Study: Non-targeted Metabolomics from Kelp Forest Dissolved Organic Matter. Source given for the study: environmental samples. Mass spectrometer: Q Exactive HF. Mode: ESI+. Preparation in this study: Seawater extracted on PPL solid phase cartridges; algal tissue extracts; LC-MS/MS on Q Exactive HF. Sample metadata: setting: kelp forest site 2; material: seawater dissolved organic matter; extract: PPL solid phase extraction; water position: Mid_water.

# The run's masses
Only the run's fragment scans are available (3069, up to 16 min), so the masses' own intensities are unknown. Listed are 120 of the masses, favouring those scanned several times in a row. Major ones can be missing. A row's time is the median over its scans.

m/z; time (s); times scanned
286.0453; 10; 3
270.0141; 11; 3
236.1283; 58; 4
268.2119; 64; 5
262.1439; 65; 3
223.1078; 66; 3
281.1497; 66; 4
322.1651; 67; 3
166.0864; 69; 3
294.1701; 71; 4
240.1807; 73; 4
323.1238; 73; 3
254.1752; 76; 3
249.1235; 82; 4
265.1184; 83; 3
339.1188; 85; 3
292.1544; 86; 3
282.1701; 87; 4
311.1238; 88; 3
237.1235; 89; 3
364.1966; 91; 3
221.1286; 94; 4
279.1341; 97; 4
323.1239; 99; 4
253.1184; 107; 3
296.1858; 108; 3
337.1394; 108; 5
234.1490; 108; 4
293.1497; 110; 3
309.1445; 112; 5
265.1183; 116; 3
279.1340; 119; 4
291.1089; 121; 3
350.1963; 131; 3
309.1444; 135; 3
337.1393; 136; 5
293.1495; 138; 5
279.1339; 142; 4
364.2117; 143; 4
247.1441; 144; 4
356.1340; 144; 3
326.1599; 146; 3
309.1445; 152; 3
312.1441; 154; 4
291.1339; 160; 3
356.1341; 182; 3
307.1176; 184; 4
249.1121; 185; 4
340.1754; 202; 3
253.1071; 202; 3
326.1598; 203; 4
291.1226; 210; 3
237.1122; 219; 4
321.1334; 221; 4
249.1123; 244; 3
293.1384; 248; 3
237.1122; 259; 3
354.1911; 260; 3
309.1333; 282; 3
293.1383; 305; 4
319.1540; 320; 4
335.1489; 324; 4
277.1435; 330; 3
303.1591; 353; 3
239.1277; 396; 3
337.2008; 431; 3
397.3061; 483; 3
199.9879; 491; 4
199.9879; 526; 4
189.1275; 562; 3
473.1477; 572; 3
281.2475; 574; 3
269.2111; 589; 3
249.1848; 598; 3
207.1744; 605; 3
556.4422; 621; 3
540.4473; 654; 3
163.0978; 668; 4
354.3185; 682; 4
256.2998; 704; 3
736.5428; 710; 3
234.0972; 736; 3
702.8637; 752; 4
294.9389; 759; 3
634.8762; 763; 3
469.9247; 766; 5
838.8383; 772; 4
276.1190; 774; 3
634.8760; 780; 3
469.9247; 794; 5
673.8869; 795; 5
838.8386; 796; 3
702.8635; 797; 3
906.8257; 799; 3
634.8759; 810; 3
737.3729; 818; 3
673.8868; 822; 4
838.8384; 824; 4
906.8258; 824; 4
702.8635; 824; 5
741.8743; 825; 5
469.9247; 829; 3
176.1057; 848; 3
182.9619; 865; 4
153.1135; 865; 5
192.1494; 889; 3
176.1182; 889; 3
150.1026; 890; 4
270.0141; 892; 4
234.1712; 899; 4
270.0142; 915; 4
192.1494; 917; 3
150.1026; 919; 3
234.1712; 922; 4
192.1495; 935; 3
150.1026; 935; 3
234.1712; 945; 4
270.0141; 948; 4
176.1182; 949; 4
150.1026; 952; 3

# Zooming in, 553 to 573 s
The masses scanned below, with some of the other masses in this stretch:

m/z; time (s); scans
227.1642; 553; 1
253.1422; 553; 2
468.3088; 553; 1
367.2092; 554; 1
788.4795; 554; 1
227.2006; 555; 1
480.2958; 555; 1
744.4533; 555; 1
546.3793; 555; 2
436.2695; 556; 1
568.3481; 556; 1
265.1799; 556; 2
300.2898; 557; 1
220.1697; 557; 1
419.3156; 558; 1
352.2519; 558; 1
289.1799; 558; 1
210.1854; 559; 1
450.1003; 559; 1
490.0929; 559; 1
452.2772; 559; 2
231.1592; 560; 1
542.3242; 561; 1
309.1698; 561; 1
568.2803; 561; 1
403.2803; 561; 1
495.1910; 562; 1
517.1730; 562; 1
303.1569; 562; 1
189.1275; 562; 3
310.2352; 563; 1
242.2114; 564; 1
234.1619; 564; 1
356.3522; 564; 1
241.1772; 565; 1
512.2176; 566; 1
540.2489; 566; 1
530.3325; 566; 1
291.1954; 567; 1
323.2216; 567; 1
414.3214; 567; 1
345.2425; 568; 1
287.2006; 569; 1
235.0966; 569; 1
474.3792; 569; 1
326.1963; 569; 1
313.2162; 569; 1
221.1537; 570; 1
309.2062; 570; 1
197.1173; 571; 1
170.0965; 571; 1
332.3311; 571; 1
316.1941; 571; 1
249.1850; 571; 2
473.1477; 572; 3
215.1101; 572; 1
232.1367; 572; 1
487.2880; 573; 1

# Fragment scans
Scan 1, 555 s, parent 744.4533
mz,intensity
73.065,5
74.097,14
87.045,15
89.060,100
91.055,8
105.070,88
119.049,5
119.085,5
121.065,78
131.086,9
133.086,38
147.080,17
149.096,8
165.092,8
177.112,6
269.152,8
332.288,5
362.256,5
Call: C38H66NO13+; most likely C38H62O13 as [M+NH4]+. No structure assigned. (p = 0.87).
Peak assignments: 177.112: C8H17O4+ | 165.092: C10H13O2+ | 149.096: C10H13O+ | 147.080: C10H11O+ | 133.086: C6H13O3+ | 131.086: C10H11+ | 121.065: C8H9O+ | 119.085: C9H11+ | 119.049: C8H7O+ | 105.070: C8H9+ | 91.055: C7H7+ | 89.060: C4H9O2+ | 87.045: C4H7O2+ | 73.065: C4H9O+

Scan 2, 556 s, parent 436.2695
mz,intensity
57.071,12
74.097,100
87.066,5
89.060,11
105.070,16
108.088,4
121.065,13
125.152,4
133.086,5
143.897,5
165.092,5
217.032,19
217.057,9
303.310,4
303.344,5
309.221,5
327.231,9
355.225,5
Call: Composition C24H38NO6+; not identified further. This scan alone may not settle the call. (p = 0.98).
Peak assignments: 309.221: C22H29O+ | 165.092: C10H13O2+ | 121.065: C8H9O+ | 105.070: C8H9+ | 57.071: C4H9+

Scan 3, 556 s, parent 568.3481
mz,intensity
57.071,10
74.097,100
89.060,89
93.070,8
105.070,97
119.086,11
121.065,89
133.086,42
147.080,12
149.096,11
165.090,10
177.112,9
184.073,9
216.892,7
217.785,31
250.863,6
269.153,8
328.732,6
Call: Composition C30H50NO9+; not identified further. This scan alone may not settle the call. (p = 0.90).
Peak assignments: 177.112: C8H17O4+ | 149.096: C10H13O+ | 147.080: C10H11O+ | 133.086: C6H13O3+ | 121.065: C8H9O+ | 119.086: C9H11+ | 105.070: C8H9+ | 93.070: C7H9+ | 89.060: C4H9O2+ | 57.071: C4H9+

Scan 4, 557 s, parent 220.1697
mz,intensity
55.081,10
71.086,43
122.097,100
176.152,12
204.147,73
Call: Small ions: 122.097 C8H12N+, 71.086 C5H11+.

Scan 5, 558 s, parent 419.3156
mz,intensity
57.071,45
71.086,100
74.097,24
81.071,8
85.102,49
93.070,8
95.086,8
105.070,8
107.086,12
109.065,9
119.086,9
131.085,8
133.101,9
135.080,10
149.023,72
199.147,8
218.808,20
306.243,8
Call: [M+H]+ of C26H42O4; a weak lead is Diisononyl phthalate, CC(C)CCCCCCOC(=O)c1ccccc1C(=O)OCCCCCCC(C)C or something close to it. (p = 0.58).
Peak assignments: 149.023: C8H5O3+ | 135.080: C9H11O+ | 133.101: C10H13+ | 131.085: C10H11+ | 119.086: C9H11+ | 109.065: C7H9O+ | 107.086: C8H11+ | 105.070: C8H9+ | 95.086: C7H11+ | 93.070: C7H9+ | 85.102: C6H13+ | 81.071: C6H9+ | 71.086: C5H11+ | 57.071: C4H9+

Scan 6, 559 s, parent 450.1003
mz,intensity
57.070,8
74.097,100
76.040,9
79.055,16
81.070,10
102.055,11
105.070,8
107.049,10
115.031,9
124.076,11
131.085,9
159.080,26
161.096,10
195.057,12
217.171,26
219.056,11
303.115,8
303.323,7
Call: Small ions: 161.096 C11H13O+, 159.080 C11H11O+, 124.076 C7H10NO+, 107.049 C7H7O+, 105.070 C8H9+, 102.055 C4H8NO2+, 81.070 C6H9+, 79.055 C6H7+, 76.040 C2H6NO2+, 74.097 C4H12N+, 57.070 C4H9+.

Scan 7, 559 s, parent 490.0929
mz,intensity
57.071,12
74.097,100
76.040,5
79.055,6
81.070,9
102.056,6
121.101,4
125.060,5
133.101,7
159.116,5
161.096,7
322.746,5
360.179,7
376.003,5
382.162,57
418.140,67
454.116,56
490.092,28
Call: Small ions: 161.096 C11H13O+, 133.101 C10H13+, 125.060 C7H9O2+, 81.070 C6H9+, 74.097 C4H12N+.

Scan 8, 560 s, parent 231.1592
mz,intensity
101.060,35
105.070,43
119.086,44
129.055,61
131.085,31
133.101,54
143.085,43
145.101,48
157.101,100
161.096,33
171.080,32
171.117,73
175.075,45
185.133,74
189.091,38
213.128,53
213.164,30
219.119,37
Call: Composition C12H23O4+; not identified further. Another ion of the same compound would help confirm this.

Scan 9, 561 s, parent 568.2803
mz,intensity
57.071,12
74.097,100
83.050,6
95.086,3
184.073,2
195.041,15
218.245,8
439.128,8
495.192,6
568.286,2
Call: Small ions: 83.050 C5H7O+, 74.097 C4H12N+.

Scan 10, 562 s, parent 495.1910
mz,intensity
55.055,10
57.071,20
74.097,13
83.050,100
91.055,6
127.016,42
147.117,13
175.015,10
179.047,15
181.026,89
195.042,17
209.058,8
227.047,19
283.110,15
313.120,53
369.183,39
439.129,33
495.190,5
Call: Reads as metal adduct ion. This scan alone may not settle the call. (p = 0.70)

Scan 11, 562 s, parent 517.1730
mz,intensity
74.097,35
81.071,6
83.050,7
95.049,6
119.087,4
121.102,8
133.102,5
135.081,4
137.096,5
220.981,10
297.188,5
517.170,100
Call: Small ions: 137.096 C9H13O+, 135.081 C9H11O+, 133.102 C10H13+, 121.102 C9H13+, 95.049 C6H7O+, 83.050 C5H7O+, 74.097 C4H12N+.

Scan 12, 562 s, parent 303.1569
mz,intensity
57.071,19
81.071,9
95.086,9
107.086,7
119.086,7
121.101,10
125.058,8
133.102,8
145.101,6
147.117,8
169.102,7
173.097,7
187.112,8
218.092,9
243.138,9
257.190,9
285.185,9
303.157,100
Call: C16H24NaO4+; most likely C16H24O4 as [M+Na]+. No structure assigned. (p = 0.75).
Peak assignments: 303.157: precursor | 243.138: C16H19O2+ | 218.092: C11H15NaO3+• | 187.112: C13H15O+ | 173.097: C12H13O+ | 169.102: C13H13+ | 147.117: C11H15+ | 145.101: C11H13+ | 133.102: C10H13+ | 125.058: C5H10NaO2+ | 121.101: C9H13+ | 119.086: C9H11+ | 107.086: C8H11+ | 95.086: C7H11+ | 81.071: C6H9+ | 57.071: C4H9+

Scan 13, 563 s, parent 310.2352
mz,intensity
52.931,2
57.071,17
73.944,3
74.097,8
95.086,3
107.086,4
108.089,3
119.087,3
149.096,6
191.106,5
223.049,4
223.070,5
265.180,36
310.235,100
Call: Tentative composition C16H33NNaO3+. Another ion of the same compound would help confirm this.

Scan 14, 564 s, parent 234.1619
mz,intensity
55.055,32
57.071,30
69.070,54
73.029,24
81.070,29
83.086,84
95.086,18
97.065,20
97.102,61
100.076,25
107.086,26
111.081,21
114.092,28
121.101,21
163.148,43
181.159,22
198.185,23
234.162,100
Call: Tentative composition C12H25ClNO+. (p = 0.54).
Peak assignments: 234.162: precursor | 198.185: C12H24NO+ | 121.101: C9H13+ | 114.092: C6H12NO+ | 111.081: C7H11O+ | 107.086: C8H11+ | 100.076: C5H10NO+ | 97.102: C7H13+ | 97.065: C6H9O+ | 95.086: C7H11+ | 83.086: C6H11+ | 81.070: C6H9+ | 69.070: C5H9+ | 57.071: C4H9+ | 55.055: C4H7+
Candidates for C12H24ClNO [M+H]+, with the chance of each: 12-chlorododecanamide, NC(=O)CCCCCCCCCCCCl (0.37) | something else (0.63)

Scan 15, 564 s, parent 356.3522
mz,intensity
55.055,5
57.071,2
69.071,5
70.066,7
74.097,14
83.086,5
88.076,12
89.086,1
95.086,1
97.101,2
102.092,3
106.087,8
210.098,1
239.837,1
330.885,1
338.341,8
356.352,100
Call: [M+H]+ of C22H45NO2; a weak lead is n-oleyldiethanolamine, CCCCCCCCC=CCCCCCCCCN(CCO)CCO or something close to it. (p = 0.70).
Peak assignments: 356.352: precursor | 106.087: C4H12NO2+ | 102.092: C5H12NO+ | 97.101: C7H13+ | 95.086: C7H11+ | 88.076: C4H10NO+ | 83.086: C6H11+ | 74.097: C4H12N+ | 70.066: C4H8N+ | 69.071: C5H9+ | 57.071: C4H9+ | 55.055: C4H7+

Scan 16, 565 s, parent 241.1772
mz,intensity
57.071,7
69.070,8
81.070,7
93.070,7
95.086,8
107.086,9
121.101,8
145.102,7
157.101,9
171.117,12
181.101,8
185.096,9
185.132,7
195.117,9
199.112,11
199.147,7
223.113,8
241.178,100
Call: Tentative composition C12H26NaO3+. Another ion of the same compound would help confirm this.

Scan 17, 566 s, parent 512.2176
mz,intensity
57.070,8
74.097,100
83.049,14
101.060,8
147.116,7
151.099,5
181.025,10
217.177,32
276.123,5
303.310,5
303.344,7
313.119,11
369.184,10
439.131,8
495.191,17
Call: Small ions: 101.060 C5H9O2+, 83.049 C5H7O+, 74.097 C4H12N+, 57.070 C4H9+.

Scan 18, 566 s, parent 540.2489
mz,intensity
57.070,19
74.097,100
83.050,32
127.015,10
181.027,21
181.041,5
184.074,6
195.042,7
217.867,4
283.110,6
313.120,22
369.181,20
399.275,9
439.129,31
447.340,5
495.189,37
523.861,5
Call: Small ions: 83.050 C5H7O+, 74.097 C4H12N+, 57.070 C4H9+.

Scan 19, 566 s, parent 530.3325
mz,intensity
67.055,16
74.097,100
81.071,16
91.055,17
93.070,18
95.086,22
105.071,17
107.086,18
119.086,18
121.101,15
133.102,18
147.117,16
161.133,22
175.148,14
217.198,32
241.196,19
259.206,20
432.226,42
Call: Tentative composition C27H48NO9+. (p = 0.81).
Peak assignments: 259.206: C18H27O+ | 241.196: C18H25+ | 175.148: C13H19+ | 161.133: C12H17+ | 147.117: C11H15+ | 133.102: C10H13+ | 121.101: C9H13+ | 119.086: C9H11+ | 107.086: C8H11+ | 105.071: C8H9+ | 95.086: C7H11+ | 93.070: C7H9+ | 91.055: C7H7+ | 81.071: C6H9+ | 74.097: C4H12N+ | 67.055: C5H7+

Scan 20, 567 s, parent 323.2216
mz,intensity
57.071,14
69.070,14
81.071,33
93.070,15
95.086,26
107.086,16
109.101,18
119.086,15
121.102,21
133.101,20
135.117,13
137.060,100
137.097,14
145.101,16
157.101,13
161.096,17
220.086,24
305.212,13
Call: C19H31O4+; most likely C19H30O4 as [M+H]+. No structure assigned. (p = 0.85).
Peak assignments: 305.212: C19H29O3+ | 161.096: C11H13O+ | 157.101: C12H13+ | 145.101: C11H13+ | 137.097: C9H13O+ | 137.060: C8H9O2+ | 135.117: C10H15+ | 133.101: C10H13+ | 121.102: C9H13+ | 119.086: C9H11+ | 109.101: C8H13+ | 107.086: C8H11+ | 95.086: C7H11+ | 93.070: C7H9+ | 81.071: C6H9+ | 69.070: C5H9+ | 57.071: C4H9+
Candidates for C19H30O4 [M+H]+, with the chance of each: 8-Gingerol, CCCCCCCC(O)CC(=O)CCc1ccc(O)c(OC)c1 (0.39) | something else (0.61)

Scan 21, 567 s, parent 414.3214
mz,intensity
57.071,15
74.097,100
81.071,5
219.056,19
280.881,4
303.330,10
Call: Tentative composition C23H44NO5+. (p = 0.84).
Peak assignments: 81.071: C6H9+ | 74.097: C4H12N+ | 57.071: C4H9+

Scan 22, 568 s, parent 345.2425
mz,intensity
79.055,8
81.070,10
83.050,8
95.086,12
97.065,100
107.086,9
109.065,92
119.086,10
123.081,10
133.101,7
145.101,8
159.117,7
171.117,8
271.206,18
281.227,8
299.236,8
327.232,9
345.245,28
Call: [M+H]+ of C22H32O3; best candidate, uncertain: 3-oxo-23,24-bisnor-4-cholenoate, CC(C(=O)O)C1CCC2C3CCC4=CC(=O)CCC4(C)C3CCC12C. (p = 0.53). Class: Steroids and steroid derivatives.
Peak assignments: 345.245: precursor | 327.232: C22H31O2+ | 281.227: C21H29+ | 271.206: C19H27O+ | 171.117: C13H15+ | 159.117: C12H15+ | 145.101: C11H13+ | 133.101: C10H13+ | 123.081: C8H11O+ | 119.086: C9H11+ | 109.065: C7H9O+ | 107.086: C8H11+ | 97.065: C6H9O+ | 95.086: C7H11+ | 83.050: C5H7O+ | 81.070: C6H9+ | 79.055: C6H7+
Candidates for C22H32O3 [M+H]+, with the chance of each: 3-oxo-23,24-bisnor-4-cholenoate, CC(C(=O)O)C1CCC2C3CCC4=CC(=O)CCC4(C)C3CCC12C (0.53) | CC(O)(C=O)C1CCC2C3CCC4=CC(=O)CCC4(C)C3CCC21C (0.06) | Testosterone propionate, CCC(=O)OC1CCC2C3CC=C4CC(=O)CCC4(C)C3CCC12C (0.04) | something else (0.37)

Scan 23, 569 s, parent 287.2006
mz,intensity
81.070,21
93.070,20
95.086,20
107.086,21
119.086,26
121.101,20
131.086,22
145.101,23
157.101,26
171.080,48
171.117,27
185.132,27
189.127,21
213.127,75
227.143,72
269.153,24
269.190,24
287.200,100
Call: C19H27O2+; most likely C19H26O2 as [M+H]+. No structure assigned. (p = 0.84).
Peak assignments: 287.200: precursor | 227.143: C16H19O+ | 213.127: C15H17O+ | 189.127: C13H17O+ | 171.117: C13H15+ | 171.080: C12H11O+ | 157.101: C12H13+ | 145.101: C11H13+ | 131.086: C10H11+ | 121.101: C9H13+ | 119.086: C9H11+ | 107.086: C8H11+ | 95.086: C7H11+ | 93.070: C7H9+ | 81.070: C6H9+
Candidates for C19H26O2 [M+H]+, with the chance of each: 19-Nor-4-hydroxyabieta-8,11,13-trien-7-one, CC(C)c1ccc2c(c1)C(=O)CC1C(C)(O)CCCC21C (0.15) | something else (0.85)

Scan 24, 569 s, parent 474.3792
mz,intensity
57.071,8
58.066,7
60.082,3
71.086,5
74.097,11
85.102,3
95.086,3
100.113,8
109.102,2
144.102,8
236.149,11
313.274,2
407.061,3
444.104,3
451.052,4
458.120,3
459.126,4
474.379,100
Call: LDGTS 16:0, C26H51NO6, [M+H]+; lyso-DGTS or lyso-DGTA betaine lipid by its class-specific fragments. Branching and the place of the chain on the backbone are not determined.
Peak assignments: 474.379: precursor | 236.149: C10H22NO5+ | 144.102: C7H14NO2+ | 109.102: C8H13+ | 100.113: C6H14N+ | 95.086: C7H11+ | 85.102: C6H13+ | 74.097: C4H12N+ | 71.086: C5H11+ | 58.066: C3H8N+ | 57.071: C4H9+

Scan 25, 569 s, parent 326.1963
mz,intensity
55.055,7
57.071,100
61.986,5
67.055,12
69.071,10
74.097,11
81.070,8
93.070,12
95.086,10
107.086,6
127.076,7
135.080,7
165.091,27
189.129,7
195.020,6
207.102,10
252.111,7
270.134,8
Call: C17H28NO5+; most likely C17H24O5 as [M+NH4]+. No structure assigned. (p = 0.86).
Peak assignments: 270.134: C13H20NO5+ | 207.102: C12H15O3+ | 165.091: C10H13O2+ | 135.080: C9H11O+ | 127.076: C7H11O2+ | 107.086: C8H11+ | 95.086: C7H11+ | 93.070: C7H9+ | 81.070: C6H9+ | 69.071: C5H9+ | 67.055: C5H7+ | 57.071: C4H9+ | 55.055: C4H7+

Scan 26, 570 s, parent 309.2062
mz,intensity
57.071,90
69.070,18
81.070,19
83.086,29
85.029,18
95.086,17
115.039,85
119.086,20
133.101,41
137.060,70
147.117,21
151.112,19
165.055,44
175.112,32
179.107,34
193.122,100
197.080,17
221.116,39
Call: Composition C18H29O4+; not identified further. (p = 1.00).
Peak assignments: 193.122: C12H17O2+ | 179.107: C11H15O2+ | 175.112: C12H15O+ | 165.055: C9H9O3+ | 151.112: C10H15O+ | 147.117: C11H15+ | 137.060: C8H9O2+ | 133.101: C10H13+ | 119.086: C9H11+ | 115.039: C5H7O3+ | 95.086: C7H11+ | 85.029: C4H5O2+ | 83.086: C6H11+ | 81.070: C6H9+ | 69.070: C5H9+ | 57.071: C4H9+

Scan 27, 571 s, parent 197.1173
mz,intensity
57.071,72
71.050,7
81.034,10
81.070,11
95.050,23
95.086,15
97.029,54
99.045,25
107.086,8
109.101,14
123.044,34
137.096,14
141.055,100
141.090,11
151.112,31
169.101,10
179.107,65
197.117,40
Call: C11H17O3+; most likely C11H16O3 as [M+H]+. No structure assigned. (p = 0.80).
Peak assignments: 197.117: precursor | 179.107: C11H15O2+ | 151.112: C10H15O+ | 141.090: C8H13O2+ | 141.055: C7H9O3+ | 137.096: C9H13O+ | 123.044: C7H7O2+ | 109.101: C8H13+ | 107.086: C8H11+ | 99.045: C5H7O2+ | 97.029: C5H5O2+ | 95.086: C7H11+ | 95.050: C6H7O+ | 81.070: C6H9+ | 81.034: C5H5O+ | 71.050: C4H7O+ | 57.071: C4H9+

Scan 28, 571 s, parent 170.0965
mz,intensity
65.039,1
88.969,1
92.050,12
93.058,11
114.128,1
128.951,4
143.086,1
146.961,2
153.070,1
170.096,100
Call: Composition C12H12N+; not identified further. (p = 1.00). Class: Benzene and substituted derivatives.
Peak assignments: 170.096: precursor | 153.070: C12H9+ | 143.086: C11H11+ | 93.058: C6H7N+• | 92.050: C6H6N+ | 65.039: C5H5+

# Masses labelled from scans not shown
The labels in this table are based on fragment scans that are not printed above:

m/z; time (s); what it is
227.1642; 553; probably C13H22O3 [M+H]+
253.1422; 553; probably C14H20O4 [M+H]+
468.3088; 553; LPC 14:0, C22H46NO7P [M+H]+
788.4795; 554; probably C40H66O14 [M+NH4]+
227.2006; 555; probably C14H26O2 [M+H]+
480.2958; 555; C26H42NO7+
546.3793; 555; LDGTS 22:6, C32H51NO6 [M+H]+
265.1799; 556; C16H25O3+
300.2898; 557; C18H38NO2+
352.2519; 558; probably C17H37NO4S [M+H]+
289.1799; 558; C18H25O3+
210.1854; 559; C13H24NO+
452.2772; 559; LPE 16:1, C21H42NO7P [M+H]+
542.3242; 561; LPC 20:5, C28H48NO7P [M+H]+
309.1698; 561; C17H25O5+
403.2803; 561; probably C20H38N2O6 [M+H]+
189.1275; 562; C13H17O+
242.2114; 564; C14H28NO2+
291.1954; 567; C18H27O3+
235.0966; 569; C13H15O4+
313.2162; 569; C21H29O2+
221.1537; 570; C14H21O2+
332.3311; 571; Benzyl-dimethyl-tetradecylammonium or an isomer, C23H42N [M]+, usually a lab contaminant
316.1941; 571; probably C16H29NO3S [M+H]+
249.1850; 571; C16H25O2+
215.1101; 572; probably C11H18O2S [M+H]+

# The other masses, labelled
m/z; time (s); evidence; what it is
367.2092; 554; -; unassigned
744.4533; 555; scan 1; probably C38H62O13 [M+NH4]+
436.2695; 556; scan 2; probably C24H38NO6+
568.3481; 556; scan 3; probably C30H50NO9+
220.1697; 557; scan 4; unassigned
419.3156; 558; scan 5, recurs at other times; tentatively Diisononyl phthalate or an isomer, C26H42O4 [M+H]+, usually a lab contaminant (perhaps background, or a peak's tail)
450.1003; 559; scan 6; unassigned
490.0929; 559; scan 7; unassigned
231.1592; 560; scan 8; probably C12H23O4+
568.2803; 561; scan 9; unassigned
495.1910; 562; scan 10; probably a metal adduct ion
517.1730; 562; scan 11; unassigned
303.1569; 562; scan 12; probably C16H24O4 [M+Na]+
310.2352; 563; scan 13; tentatively C16H33NNaO3+
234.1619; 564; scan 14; tentatively C12H25ClNO+
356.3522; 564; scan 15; tentatively n-oleyldiethanolamine or an isomer, C22H45NO2 [M+H]+, usually a lab contaminant
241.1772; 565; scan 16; tentatively C12H26NaO3+
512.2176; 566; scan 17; unassigned
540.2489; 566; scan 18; unassigned
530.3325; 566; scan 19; tentatively C27H48NO9+
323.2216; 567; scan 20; probably C19H30O4 [M+H]+
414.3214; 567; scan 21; tentatively C23H44NO5+
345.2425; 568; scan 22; tentatively 3-oxo-23,24-bisnor-4-cholenoate, C22H32O3 [M+H]+
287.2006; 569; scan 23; probably C19H26O2 [M+H]+
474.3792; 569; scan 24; LDGTS 16:0, C26H51NO6 [M+H]+
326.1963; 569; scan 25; probably C17H24O5 [M+NH4]+
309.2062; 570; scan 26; C18H29O4+
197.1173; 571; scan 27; probably C11H16O3 [M+H]+
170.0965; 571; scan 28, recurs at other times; C12H12N+ (perhaps background, or a peak's tail)
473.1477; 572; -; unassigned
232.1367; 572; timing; probably [M+NH4]+ of the molecule that gives 215.1101 (C11H18O2S)
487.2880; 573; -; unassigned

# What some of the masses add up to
- At 572 s, 2 masses probably come from one molecule, C11H18O2S: 215.1101 [M+H]+ and 232.1367 [M+NH4]+.